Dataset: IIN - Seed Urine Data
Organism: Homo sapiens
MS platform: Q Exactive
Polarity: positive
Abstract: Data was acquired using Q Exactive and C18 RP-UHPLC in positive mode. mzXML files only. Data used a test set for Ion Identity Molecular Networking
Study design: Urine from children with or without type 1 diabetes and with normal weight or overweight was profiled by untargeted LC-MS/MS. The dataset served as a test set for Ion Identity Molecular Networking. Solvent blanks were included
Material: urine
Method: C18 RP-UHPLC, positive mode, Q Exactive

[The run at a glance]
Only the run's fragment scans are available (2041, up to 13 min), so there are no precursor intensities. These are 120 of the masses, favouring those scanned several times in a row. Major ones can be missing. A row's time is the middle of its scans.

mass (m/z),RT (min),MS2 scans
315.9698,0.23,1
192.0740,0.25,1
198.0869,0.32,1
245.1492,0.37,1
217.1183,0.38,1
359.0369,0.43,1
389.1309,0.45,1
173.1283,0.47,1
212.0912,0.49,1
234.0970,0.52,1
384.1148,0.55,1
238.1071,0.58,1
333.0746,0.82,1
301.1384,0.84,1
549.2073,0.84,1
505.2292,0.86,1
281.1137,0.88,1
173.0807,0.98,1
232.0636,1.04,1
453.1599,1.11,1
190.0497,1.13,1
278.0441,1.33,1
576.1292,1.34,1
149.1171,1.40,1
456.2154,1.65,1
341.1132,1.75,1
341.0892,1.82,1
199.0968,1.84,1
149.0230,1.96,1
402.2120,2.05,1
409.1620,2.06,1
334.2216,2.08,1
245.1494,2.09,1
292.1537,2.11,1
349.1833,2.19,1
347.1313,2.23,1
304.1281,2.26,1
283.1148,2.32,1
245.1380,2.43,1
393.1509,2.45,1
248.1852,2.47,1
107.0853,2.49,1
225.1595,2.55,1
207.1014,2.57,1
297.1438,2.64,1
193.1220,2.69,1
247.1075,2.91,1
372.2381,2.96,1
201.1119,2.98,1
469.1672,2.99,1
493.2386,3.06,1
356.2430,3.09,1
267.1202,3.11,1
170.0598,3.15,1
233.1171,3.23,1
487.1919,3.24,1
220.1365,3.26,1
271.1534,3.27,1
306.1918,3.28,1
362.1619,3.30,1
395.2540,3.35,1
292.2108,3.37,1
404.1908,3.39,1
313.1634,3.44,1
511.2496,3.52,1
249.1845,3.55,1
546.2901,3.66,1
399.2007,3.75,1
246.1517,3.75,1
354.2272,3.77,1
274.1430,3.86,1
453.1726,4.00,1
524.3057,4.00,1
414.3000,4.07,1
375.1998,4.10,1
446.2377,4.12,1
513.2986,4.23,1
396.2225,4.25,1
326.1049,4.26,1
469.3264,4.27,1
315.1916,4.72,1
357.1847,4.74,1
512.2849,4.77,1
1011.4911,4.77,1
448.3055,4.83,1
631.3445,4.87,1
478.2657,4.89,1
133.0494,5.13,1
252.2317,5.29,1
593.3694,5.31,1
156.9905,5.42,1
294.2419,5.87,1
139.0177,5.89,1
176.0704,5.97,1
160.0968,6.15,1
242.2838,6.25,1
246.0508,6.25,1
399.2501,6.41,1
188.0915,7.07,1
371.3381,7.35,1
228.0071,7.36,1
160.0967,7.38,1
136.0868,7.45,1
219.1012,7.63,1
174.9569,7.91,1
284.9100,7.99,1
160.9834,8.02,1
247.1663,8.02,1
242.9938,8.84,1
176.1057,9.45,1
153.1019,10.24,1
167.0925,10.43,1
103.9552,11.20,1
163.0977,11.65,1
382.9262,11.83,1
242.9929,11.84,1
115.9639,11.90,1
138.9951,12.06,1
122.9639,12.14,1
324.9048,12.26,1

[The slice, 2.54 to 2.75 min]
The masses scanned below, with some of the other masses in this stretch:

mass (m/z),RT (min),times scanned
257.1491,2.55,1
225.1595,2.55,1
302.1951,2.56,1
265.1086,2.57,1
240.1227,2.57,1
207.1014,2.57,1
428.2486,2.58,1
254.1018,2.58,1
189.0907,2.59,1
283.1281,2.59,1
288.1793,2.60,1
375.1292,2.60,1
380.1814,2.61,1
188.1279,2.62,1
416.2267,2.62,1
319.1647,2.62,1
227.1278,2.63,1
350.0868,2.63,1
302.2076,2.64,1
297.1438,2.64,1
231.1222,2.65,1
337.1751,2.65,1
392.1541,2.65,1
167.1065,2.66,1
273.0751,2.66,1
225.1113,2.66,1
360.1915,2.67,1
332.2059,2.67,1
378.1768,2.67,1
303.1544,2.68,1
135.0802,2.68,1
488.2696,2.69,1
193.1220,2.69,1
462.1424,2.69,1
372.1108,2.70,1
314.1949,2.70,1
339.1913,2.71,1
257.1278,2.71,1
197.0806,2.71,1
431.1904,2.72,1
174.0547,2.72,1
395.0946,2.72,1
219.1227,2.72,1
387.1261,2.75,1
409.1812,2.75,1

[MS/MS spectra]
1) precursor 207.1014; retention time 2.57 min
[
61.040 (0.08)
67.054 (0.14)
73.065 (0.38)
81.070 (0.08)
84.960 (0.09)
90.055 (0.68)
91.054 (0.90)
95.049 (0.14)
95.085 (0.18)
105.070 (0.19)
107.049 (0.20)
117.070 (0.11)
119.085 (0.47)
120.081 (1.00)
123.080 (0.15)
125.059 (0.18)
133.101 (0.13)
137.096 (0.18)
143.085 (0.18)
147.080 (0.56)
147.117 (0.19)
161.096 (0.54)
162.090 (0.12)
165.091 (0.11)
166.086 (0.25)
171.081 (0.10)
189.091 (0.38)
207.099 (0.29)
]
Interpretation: Losses from the precursor: H2O to 189.091, CH2O2 to 161.096, C2H4O2 to 147.080, CH2O2 + H2O to 143.085. By mass alone: 147.117 C11H15+, 143.085 C11H11+, 137.096 C9H13O+, 133.101 C10H13+, 125.059 C7H9O2+, 123.080 C8H11O+, 119.085 C9H11+, 117.070 C9H9+, 107.049 C7H7O+, 105.070 C8H9+, 95.085 C7H11+, 95.049 C6H7O+, 91.054 C7H7+, 81.070 C6H9+, 73.065 C4H9O+, 67.054 C5H7+. No confident formula. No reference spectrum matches.

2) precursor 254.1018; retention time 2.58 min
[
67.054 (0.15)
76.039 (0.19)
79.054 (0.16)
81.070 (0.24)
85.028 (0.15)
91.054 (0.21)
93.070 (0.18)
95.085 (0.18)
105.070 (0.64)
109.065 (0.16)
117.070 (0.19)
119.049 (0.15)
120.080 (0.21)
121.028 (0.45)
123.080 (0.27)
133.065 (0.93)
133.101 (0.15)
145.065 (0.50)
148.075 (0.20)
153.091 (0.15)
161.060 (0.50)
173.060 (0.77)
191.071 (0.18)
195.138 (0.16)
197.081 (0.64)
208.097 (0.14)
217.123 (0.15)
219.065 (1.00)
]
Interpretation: The ion is C12H16NO5+. This scan alone may not settle the call.
Fragment ions:
  m/z 67.054 C5H7+
  m/z 76.039 C2H6NO2+
  m/z 79.054 C6H7+
  m/z 81.070 C6H9+
  m/z 85.028 C4H5O2+
  m/z 91.054 C7H7+
  m/z 93.070 C7H9+
  m/z 95.085 C7H11+
  m/z 105.070 C8H9+
  m/z 109.065 C7H9O+
  m/z 117.070 C9H9+
  m/z 119.049 C8H7O+
  m/z 120.080 C8H10N+
  m/z 121.028 C7H5O2+
  m/z 123.080 C8H11O+
  m/z 133.065 C9H9O+
  m/z 133.101 C10H13+
  m/z 145.065 C10H9O+
  m/z 148.075 C9H10NO+
  m/z 153.091 C9H13O2+
  m/z 161.060 C10H9O2+ (C2H7NO3 lost)
  m/z 173.060 C11H9O2+
  m/z 191.071 C11H11O3+ (CH5NO2 lost)
  m/z 197.081 C10H13O4+ (C2H3NO lost)
  m/z 208.097 C11H14NO3+ (CH2O2 lost)
  m/z 219.065 C12H11O4+ (H2O + NH3 lost)

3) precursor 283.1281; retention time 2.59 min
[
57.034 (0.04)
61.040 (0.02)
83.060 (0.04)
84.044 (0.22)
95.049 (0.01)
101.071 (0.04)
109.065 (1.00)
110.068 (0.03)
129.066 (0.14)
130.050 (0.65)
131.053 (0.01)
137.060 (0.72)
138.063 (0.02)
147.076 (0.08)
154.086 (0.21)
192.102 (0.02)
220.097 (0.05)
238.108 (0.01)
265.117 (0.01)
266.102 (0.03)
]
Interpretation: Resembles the [M+H]+ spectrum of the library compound (CC=CC=CC(=O)NC(CCC(N)=O)C(=O)O, m/z 241.1183); the precursor differs by +C2H2O. Formula C13H18N2O5, [M+H]+. The formula is firmer than the structure.
Fragment ions:
  m/z 57.034 C3H5O+
  m/z 83.060 C4H7N2+
  m/z 84.044 C4H6NO+
  m/z 95.049 C6H7O+
  m/z 101.071 C4H9N2O+
  m/z 109.065 C7H9O+
  m/z 129.066 C5H9N2O2+
  m/z 130.050 C5H8NO3+
  m/z 137.060 C8H9O2+
  m/z 147.076 C5H11N2O3+
  m/z 154.086 C8H12NO2+
  m/z 238.108 C12H16NO4+ (CH3NO lost)
  m/z 266.102 C13H16NO5+ (NH3 lost)

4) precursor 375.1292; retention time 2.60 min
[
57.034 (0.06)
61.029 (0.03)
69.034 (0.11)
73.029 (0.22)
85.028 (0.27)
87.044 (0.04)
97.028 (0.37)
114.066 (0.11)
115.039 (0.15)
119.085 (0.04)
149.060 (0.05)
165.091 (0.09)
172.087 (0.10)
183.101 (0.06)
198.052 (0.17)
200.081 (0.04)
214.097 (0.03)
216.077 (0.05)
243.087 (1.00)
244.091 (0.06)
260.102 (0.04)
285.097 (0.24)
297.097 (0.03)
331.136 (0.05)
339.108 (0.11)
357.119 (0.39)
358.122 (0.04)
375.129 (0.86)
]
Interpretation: Likely formula C17H18N4O6 ([M+H]+, ion C17H19N4O6+). Likely class: Pteridines and derivatives.
Fragment ions:
  m/z 57.034 C3H5O+
  m/z 69.034 C4H5O+
  m/z 73.029 C3H5O2+
  m/z 85.028 C4H5O2+
  m/z 97.028 C5H5O2+
  m/z 114.066 C4H8N3O+
  m/z 115.039 C5H7O3+
  m/z 149.060 C9H9O2+
  m/z 165.091 C10H13O2+
  m/z 172.087 C10H10N3+
  m/z 183.101 C10H15O3+
  m/z 198.052 C9H10O5+•
  m/z 216.077 C11H10N3O2+
  m/z 243.087 C12H11N4O2+
  m/z 285.097 C14H13N4O3+ (C3H6O3 lost)
  m/z 339.108 C17H15N4O4+ (2 H2O lost)
  m/z 357.119 C17H17N4O5+ (H2O lost)
  m/z 375.129 precursor

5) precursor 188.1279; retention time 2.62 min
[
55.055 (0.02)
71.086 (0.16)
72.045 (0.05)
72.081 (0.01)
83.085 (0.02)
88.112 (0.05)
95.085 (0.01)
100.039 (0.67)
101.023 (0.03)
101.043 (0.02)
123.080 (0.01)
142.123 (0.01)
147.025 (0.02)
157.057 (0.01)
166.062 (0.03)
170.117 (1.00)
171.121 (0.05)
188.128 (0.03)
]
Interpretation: Likely formula C9H17NO3 ([M+H]+, ion C9H18NO3+). Likely class: Fatty Acyls.
Possible structures for C9H17NO3 [M+H]+ (probability):
  0.41 4-oxo-4-(pentylamino)butanoic acid, CCCCCNC(=O)CCC(=O)O
  0.59 something else
Fragment ions:
  m/z 71.086 C5H11+
  m/z 72.045 C3H6NO+
  m/z 88.112 C5H14N+
  m/z 100.039 C4H6NO2+ (C5H12O lost)
  m/z 170.117 C9H16NO2+ (H2O lost)
  m/z 188.128 precursor

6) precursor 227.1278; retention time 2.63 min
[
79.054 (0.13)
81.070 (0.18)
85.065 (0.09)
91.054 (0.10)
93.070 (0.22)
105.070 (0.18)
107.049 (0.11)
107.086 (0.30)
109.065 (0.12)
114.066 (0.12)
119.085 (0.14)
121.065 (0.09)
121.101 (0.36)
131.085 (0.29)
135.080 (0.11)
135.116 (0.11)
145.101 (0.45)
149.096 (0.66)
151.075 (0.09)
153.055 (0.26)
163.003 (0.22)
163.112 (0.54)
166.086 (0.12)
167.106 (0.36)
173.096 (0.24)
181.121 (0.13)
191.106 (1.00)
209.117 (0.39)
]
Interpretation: The ion is C12H19O4+.
Fragment ions:
  m/z 79.054 C6H7+
  m/z 81.070 C6H9+
  m/z 85.065 C5H9O+
  m/z 91.054 C7H7+
  m/z 93.070 C7H9+
  m/z 105.070 C8H9+
  m/z 107.049 C7H7O+
  m/z 107.086 C8H11+
  m/z 109.065 C7H9O+
  m/z 119.085 C9H11+
  m/z 121.065 C8H9O+
  m/z 121.101 C9H13+
  m/z 131.085 C10H11+
  m/z 135.080 C9H11O+ (C3H8O3 lost)
  m/z 135.116 C10H15+ (C2H4O4 lost)
  m/z 145.101 C11H13+
  m/z 149.096 C10H13O+ (C2H6O3 lost)
  m/z 151.075 C9H11O2+ (C3H8O2 lost)
  m/z 153.055 C8H9O3+ (C4H10O lost)
  m/z 163.112 C11H15O+ (CH2O2 + H2O lost)
  m/z 167.106 C10H15O2+ (C2H4O2 lost)
  m/z 173.096 C12H13O+ (3 H2O lost)
  m/z 191.106 C12H15O2+ (2 H2O lost)
  m/z 209.117 C12H17O3+ (H2O lost)

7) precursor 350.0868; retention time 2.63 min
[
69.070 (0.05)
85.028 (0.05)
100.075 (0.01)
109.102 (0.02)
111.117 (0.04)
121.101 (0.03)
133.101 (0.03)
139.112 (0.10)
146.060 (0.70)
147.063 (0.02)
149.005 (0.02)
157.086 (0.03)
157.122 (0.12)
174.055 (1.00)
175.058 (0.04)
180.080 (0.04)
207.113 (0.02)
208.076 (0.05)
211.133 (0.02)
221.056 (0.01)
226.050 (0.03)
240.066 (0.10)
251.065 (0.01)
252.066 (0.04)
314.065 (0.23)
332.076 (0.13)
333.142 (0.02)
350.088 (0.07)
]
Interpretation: Likely formula C16H15NO8 ([M+H]+, ion C16H16NO8+).
Fragment ions:
  m/z 69.070 C5H9+
  m/z 85.028 C4H5O2+
  m/z 146.060 C9H8NO+
  m/z 174.055 C10H8NO2+
  m/z 180.080 C13H10N+
  m/z 208.076 C14H10NO+
  m/z 240.066 C14H10NO3+
  m/z 252.066 C15H10NO3+
  m/z 314.065 C16H12NO6+ (2 H2O lost)
  m/z 332.076 C16H14NO7+ (H2O lost)
  m/z 350.088 precursor

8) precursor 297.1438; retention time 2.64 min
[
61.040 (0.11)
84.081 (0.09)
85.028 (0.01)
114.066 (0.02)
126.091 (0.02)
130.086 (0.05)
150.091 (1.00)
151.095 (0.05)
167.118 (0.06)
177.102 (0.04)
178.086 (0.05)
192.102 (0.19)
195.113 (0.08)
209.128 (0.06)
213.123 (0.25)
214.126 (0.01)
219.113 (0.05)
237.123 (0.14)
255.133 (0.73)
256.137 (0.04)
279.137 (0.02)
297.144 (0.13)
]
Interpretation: Likely formula C14H20N2O5 ([M+H]+, ion C14H21N2O5+). Likely class: Carboxylic acids and derivatives.
Fragment ions:
  m/z 84.081 C5H10N+
  m/z 130.086 C6H12NO2+
  m/z 150.091 C9H12NO+
  m/z 167.118 C9H15N2O+
  m/z 178.086 C10H12NO2+
  m/z 192.102 C11H14NO2+
  m/z 195.113 C10H15N2O2+
  m/z 209.128 C11H17N2O2+ (C3H4O3 lost)
  m/z 213.123 C10H17N2O3+ (C4H4O2 lost)
  m/z 219.113 C12H15N2O2+ (C2H6O3 lost)
  m/z 237.123 C12H17N2O3+ (C2H4O2 lost)
  m/z 255.133 C12H19N2O4+ (C2H2O lost)
  m/z 297.144 precursor

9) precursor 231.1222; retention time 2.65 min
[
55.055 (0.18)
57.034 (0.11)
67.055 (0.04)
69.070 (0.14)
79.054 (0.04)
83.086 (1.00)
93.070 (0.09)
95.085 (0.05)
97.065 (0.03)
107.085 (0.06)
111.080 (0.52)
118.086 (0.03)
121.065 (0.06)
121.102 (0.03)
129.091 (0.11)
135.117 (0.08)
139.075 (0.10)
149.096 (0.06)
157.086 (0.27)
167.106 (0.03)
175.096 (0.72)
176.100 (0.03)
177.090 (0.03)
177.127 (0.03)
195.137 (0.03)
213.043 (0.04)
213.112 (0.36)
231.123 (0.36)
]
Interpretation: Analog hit: Suberyl glycine | O=C(O)CCCCCCC(=O)NCC(=O)O | [M+H]+ | delta -0.9952 | +CH -N. Likely C11H18O5, observed as [M+H]+. The formula is firmer than the structure.
Fragment ions:
  m/z 55.055 C4H7+
  m/z 67.055 C5H7+
  m/z 69.070 C5H9+
  m/z 79.054 C6H7+
  m/z 83.086 C6H11+
  m/z 93.070 C7H9+
  m/z 95.085 C7H11+
  m/z 97.065 C6H9O+
  m/z 111.080 C7H11O+
  m/z 121.065 C8H9O+
  m/z 129.091 C7H13O2+
  m/z 139.075 C8H11O2+ (C3H8O3 lost)
  m/z 149.096 C10H13O+
  m/z 157.086 C8H13O3+ (C3H6O2 lost)
  m/z 167.106 C10H15O2+ (CH2O2 + H2O lost)
  m/z 175.096 C8H15O4+ (C3H4O lost)
  m/z 213.112 C11H17O4+ (H2O lost)
  m/z 231.123 precursor

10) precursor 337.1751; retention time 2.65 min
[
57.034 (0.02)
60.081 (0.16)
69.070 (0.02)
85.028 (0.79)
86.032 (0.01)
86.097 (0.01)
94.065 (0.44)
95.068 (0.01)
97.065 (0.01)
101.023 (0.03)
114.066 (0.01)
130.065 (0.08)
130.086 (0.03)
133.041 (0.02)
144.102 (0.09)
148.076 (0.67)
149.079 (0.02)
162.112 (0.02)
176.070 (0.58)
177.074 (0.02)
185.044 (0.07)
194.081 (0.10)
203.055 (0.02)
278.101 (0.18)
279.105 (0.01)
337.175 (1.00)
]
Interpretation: Likely formula C17H24N2O5 ([M+H]+, ion C17H25N2O5+).
Possible structures for C17H24N2O5 [M+H]+ (probability):
  0.22 C[N+](C)(C)CC(CC(=O)[O-])OC(=O)CCC(=O)Nc1ccccc1 (in silico)
  0.78 something else
Fragment ions:
  m/z 60.081 C3H10N+
  m/z 85.028 C4H5O2+
  m/z 94.065 C6H8N+
  m/z 130.065 C9H8N+
  m/z 144.102 C7H14NO2+
  m/z 148.076 C9H10NO+
  m/z 176.070 C10H10NO2+
  m/z 185.044 C8H9O5+
  m/z 194.081 C10H12NO3+
  m/z 278.101 C14H16NO5+ (C3H9N lost)
  m/z 337.175 precursor

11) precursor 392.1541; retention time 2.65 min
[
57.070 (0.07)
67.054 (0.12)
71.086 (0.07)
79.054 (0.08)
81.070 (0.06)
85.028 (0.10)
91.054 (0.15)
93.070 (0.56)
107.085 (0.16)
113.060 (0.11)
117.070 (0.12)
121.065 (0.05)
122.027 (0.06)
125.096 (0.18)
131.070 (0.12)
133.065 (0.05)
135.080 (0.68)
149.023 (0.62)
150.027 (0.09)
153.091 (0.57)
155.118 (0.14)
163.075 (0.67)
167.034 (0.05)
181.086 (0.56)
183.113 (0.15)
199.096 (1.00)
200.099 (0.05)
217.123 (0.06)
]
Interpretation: Likely formula C16H22O10 ([M+NH4]+, ion C16H26NO10+).
Fragment ions:
  m/z 57.070 C4H9+
  m/z 67.054 C5H7+
  m/z 71.086 C5H11+
  m/z 79.054 C6H7+
  m/z 81.070 C6H9+
  m/z 85.028 C4H5O2+
  m/z 91.054 C7H7+
  m/z 93.070 C7H9+
  m/z 107.085 C8H11+
  m/z 113.060 C6H9O2+
  m/z 117.070 C9H9+
  m/z 121.065 C8H9O+
  m/z 125.096 C8H13O+
  m/z 131.070 C6H11O3+
  m/z 133.065 C9H9O+
  m/z 135.080 C9H11O+
  m/z 149.023 C8H5O3+
  m/z 153.091 C9H13O2+
  m/z 163.075 C10H11O2+
  m/z 167.034 C8H7O4+
  m/z 181.086 C10H13O3+
  m/z 199.096 C10H15O4+
  m/z 217.123 C14H17O2+

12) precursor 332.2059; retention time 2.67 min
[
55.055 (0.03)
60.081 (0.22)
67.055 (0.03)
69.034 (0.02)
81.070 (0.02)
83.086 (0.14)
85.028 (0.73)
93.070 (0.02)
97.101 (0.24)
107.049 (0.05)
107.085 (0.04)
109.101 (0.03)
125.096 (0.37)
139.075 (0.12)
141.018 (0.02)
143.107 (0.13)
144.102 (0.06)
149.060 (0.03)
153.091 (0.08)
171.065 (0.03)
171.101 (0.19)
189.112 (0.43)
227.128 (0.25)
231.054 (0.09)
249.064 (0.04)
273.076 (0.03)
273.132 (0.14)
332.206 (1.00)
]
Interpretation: acylcarnitine; CAR 9:1;O2; C16H29NO6; [M+H]+.
Fragment ions:
  m/z 55.055 C4H7+
  m/z 60.081 C3H10N+
  m/z 83.086 C6H11+
  m/z 85.028 C4H5O2+
  m/z 97.101 C7H13+
  m/z 107.049 C7H7O+
  m/z 107.085 C8H11+
  m/z 109.101 C8H13+
  m/z 125.096 C8H13O+
  m/z 139.075 C8H11O2+
  m/z 143.107 C8H15O2+
  m/z 144.102 C7H14NO2+
  m/z 153.091 C9H13O2+
  m/z 171.065 C8H11O4+
  m/z 171.101 C9H15O3+
  m/z 189.112 C9H17O4+
  m/z 227.128 C12H19O4+
  m/z 273.132 C13H21O6+ (C3H9N lost)
  m/z 332.206 precursor

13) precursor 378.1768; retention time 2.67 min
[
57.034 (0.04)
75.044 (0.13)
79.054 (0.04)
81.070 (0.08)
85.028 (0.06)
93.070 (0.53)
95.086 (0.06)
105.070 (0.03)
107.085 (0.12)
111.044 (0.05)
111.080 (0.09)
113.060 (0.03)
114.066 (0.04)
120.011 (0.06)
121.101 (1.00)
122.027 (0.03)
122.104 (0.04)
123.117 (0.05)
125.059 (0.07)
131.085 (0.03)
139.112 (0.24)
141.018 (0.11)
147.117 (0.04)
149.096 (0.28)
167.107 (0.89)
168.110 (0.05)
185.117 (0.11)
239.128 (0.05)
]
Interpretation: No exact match. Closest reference: [(2S,3R,4S,5S,6R)-3,4,5-trihydroxy-6-(hydroxymethyl)oxan-2-yl] (2E,6E)-8-hydroxy-2,6-dimethylocta-2,6-dienoate, CC(=CCO)CCC=C(C)C(=O)OC1OC(CO)C(O)C(O)C1O ([M+NH4]+ 364.1966), shifted by +13.9793 (+O -H2). So [M+NH4]+ of C16H24O9. Suggests CH2 oxidized to a carbonyl. The link is tentative.
Fragment ions:
  m/z 57.034 C3H5O+
  m/z 75.044 C3H7O2+
  m/z 79.054 C6H7+
  m/z 81.070 C6H9+
  m/z 85.028 C4H5O2+
  m/z 93.070 C7H9+
  m/z 95.086 C7H11+
  m/z 105.070 C8H9+
  m/z 107.085 C8H11+
  m/z 111.044 C6H7O2+
  m/z 111.080 C7H11O+
  m/z 121.101 C9H13+
  m/z 123.117 C9H15+
  m/z 125.059 C7H9O2+
  m/z 131.085 C10H11+
  m/z 139.112 C9H15O+
  m/z 141.018 C6H5O4+
  m/z 149.096 C10H13O+
  m/z 167.107 C10H15O2+
  m/z 185.117 C10H17O3+

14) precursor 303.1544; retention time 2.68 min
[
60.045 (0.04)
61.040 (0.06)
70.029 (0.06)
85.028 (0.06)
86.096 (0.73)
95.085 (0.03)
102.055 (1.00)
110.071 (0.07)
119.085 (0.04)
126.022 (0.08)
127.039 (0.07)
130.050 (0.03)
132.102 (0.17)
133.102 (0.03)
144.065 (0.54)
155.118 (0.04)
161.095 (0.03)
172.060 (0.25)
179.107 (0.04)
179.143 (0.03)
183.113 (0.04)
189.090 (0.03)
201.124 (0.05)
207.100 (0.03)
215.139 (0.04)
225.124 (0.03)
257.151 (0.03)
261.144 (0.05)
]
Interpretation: Likely formula C13H22N2O6 ([M+H]+, ion C13H23N2O6+). Likely class: Carboxylic acids and derivatives.
Fragment ions:
  m/z 60.045 C2H6NO+
  m/z 70.029 C3H4NO+
  m/z 85.028 C4H5O2+
  m/z 86.096 C5H12N+
  m/z 102.055 C4H8NO2+
  m/z 127.039 C6H7O3+
  m/z 132.102 C6H14NO2+
  m/z 144.065 C6H10NO3+
  m/z 172.060 C7H10NO4+
  m/z 201.124 C9H17N2O3+
  m/z 261.144 C11H21N2O5+ (C2H2O lost)

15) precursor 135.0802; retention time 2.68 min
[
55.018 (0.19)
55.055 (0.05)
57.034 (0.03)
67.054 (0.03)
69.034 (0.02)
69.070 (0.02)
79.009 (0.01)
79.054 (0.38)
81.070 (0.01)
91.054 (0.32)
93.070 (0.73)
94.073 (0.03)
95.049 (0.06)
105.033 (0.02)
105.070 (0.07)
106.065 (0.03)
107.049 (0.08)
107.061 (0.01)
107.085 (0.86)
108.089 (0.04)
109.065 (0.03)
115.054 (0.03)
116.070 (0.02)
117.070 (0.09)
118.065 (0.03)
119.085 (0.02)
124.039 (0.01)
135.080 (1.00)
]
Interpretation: The ion is C9H11O+.
Fragment ions:
  m/z 55.018 C3H3O+ (C6H8 lost)
  m/z 55.055 C4H7+ (C5H4O lost)
  m/z 79.054 C6H7+ (C3H4O lost)
  m/z 91.054 C7H7+ (C2H4O lost)
  m/z 93.070 C7H9+ (C2H2O lost)
  m/z 95.049 C6H7O+ (C3H4 lost)
  m/z 105.070 C8H9+ (CH2O lost)
  m/z 107.049 C7H7O+ (C2H4 lost)
  m/z 107.085 C8H11+ (CO lost)
  m/z 109.065 C7H9O+ (C2H2 lost)
  m/z 117.070 C9H9+ (H2O lost)
  m/z 135.080 precursor

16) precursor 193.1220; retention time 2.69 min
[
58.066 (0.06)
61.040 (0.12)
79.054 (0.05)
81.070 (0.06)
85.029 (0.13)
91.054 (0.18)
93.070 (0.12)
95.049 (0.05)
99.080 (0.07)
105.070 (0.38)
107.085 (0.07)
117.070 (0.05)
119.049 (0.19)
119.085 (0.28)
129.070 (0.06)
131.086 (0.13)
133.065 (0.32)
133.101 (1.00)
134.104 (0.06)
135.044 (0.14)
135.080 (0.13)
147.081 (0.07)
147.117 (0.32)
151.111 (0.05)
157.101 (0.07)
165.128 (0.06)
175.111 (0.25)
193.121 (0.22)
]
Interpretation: The ion is C12H17O2+.
Fragment ions:
  m/z 79.054 C6H7+
  m/z 81.070 C6H9+
  m/z 85.029 C4H5O2+
  m/z 91.054 C7H7+
  m/z 93.070 C7H9+
  m/z 95.049 C6H7O+ (C6H10O lost)
  m/z 99.080 C6H11O+ (C6H6O lost)
  m/z 105.070 C8H9+ (C4H8O2 lost)
  m/z 107.085 C8H11+ (C4H6O2 lost)
  m/z 117.070 C9H9+ (C3H8O2 lost)
  m/z 119.049 C8H7O+ (C4H10O lost)
  m/z 119.085 C9H11+ (C3H6O2 lost)
  m/z 129.070 C10H9+
  m/z 131.086 C10H11+ (C2H6O2 lost)
  m/z 133.065 C9H9O+ (C3H8O lost)
  m/z 133.101 C10H13+ (C2H4O2 lost)
  m/z 135.044 C8H7O2+ (C4H10 lost)
  m/z 135.080 C9H11O+ (C3H6O lost)
  m/z 147.081 C10H11O+ (C2H6O lost)
  m/z 147.117 C11H15+ (CH2O2 lost)
  m/z 151.111 C10H15O+ (C2H2O lost)
  m/z 157.101 C12H13+ (2 H2O lost)
  m/z 165.128 C11H17O+ (CO lost)
  m/z 175.111 C12H15O+ (H2O lost)
  m/z 193.121 precursor

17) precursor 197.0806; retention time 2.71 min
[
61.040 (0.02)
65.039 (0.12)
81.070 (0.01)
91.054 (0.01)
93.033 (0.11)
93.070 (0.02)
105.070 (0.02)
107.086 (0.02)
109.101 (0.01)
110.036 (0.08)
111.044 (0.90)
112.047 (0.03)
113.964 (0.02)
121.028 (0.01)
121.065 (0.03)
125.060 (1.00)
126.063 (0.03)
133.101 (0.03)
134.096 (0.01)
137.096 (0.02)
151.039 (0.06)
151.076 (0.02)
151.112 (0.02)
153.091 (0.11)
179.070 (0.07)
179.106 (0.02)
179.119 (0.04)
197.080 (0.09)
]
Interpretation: Level 3: C10H12O4 | [M+H]+ | Ethyl vanillate or isomer | CCOC(=O)c1ccc(O)c(OC)c1.
Fragment ions:
  m/z 65.039 C5H5+
  m/z 91.054 C7H7+
  m/z 93.033 C6H5O+
  m/z 93.070 C7H9+
  m/z 111.044 C6H7O2+ (C4H6O2 lost)
  m/z 121.065 C8H9O+ (C2H4O3 lost)
  m/z 125.060 C7H9O2+ (C3H4O2 lost)
  m/z 151.039 C8H7O3+ (C2H6O lost)
  m/z 197.080 precursor

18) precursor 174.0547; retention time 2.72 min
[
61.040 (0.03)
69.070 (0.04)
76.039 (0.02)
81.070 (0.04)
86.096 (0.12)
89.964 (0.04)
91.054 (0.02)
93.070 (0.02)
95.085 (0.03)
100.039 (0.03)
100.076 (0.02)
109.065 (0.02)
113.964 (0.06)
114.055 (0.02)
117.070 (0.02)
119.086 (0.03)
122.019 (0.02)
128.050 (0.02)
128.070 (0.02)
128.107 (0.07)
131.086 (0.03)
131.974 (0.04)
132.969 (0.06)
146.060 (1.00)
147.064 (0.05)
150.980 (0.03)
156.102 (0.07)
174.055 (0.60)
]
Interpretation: Likely formula C10H7NO2 ([M+H]+, ion C10H8NO2+).
Possible structures for C10H7NO2 [M+H]+ (probability):
  0.18 2-quinolinecarboxylic acid, O=C(O)c1ccc2ccccc2n1
  0.82 something else
Fragment ions:
  m/z 146.060 C9H8NO+ (CO lost)
  m/z 174.055 precursor

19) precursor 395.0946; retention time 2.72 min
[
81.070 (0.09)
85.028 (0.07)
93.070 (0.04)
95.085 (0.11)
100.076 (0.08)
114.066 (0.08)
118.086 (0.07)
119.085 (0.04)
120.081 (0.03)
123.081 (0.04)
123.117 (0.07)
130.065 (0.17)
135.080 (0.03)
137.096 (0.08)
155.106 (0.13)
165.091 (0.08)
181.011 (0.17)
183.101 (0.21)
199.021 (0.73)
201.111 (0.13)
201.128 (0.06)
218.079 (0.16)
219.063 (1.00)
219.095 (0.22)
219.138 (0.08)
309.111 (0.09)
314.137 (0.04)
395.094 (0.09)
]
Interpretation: Likely formula C16H20O10 ([M+Na]+, ion C16H20NaO10+).
Fragment ions:
  m/z 81.070 C6H9+
  m/z 85.028 C4H5O2+
  m/z 95.085 C7H11+
  m/z 123.081 C8H11O+
  m/z 123.117 C9H15+
  m/z 137.096 C9H13O+
  m/z 155.106 C9H15O2+
  m/z 165.091 C10H13O2+
  m/z 181.011 C6H6NaO5+
  m/z 183.101 C10H15O3+
  m/z 199.021 C6H8NaO6+
  m/z 219.063 C10H12NaO4+
  m/z 395.094 precursor

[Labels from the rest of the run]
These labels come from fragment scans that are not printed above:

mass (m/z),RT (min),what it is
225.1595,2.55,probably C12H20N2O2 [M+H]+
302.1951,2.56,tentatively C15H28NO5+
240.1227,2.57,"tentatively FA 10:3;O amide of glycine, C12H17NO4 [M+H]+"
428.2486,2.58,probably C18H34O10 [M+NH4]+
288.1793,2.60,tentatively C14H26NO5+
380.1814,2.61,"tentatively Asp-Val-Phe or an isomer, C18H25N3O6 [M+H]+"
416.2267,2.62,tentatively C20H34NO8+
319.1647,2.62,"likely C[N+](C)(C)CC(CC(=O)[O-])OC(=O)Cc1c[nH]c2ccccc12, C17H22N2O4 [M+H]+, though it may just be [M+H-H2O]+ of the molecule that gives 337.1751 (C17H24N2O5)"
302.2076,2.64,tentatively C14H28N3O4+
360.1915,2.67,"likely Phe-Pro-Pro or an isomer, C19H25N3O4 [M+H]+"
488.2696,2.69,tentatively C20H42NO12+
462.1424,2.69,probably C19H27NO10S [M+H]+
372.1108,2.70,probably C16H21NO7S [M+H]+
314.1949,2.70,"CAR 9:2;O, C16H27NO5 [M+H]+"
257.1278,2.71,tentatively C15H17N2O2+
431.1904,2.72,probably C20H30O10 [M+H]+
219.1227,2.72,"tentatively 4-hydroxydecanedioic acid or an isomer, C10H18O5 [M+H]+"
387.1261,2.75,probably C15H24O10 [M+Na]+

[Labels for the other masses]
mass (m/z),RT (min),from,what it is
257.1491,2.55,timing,probably [M+NH4]+ of the molecule that gives 240.1227 (tentatively FA 10:3;O amide of glycine)
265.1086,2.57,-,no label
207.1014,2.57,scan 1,no label
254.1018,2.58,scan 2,probably C12H16NO5+
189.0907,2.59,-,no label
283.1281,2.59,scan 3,probably C13H18N2O5 [M+H]+
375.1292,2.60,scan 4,probably C17H18N4O6 [M+H]+
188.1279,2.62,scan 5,probably C9H17NO3 [M+H]+
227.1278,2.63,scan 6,C12H19O4+
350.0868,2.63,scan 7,probably C16H15NO8 [M+H]+
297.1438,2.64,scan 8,probably C14H20N2O5 [M+H]+
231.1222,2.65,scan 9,probably C11H18O5 [M+H]+
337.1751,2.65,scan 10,probably C17H24N2O5 [M+H]+
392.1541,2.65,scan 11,probably C16H22O10 [M+NH4]+
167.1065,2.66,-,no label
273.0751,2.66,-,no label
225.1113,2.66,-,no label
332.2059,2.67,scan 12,"CAR 9:1;O2, C16H29NO6 [M+H]+"
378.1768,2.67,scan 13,probably C16H24O9 [M+NH4]+
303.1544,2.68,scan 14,probably C13H22N2O6 [M+H]+
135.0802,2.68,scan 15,C9H11O+
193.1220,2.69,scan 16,C12H17O2+
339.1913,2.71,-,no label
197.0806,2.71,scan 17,"tentatively Ethyl vanillate or an isomer, C10H12O4 [M+H]+"
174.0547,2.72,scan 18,probably C10H7NO2 [M+H]+
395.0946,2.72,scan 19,probably C16H20O10 [M+Na]+
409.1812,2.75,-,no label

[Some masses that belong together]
- At 2.57 min, 2 masses probably come from one molecule, tentatively FA 10:3;O amide of glycine (C12H17NO4): 240.1227 [M+H]+ and 257.1491 [M+NH4]+.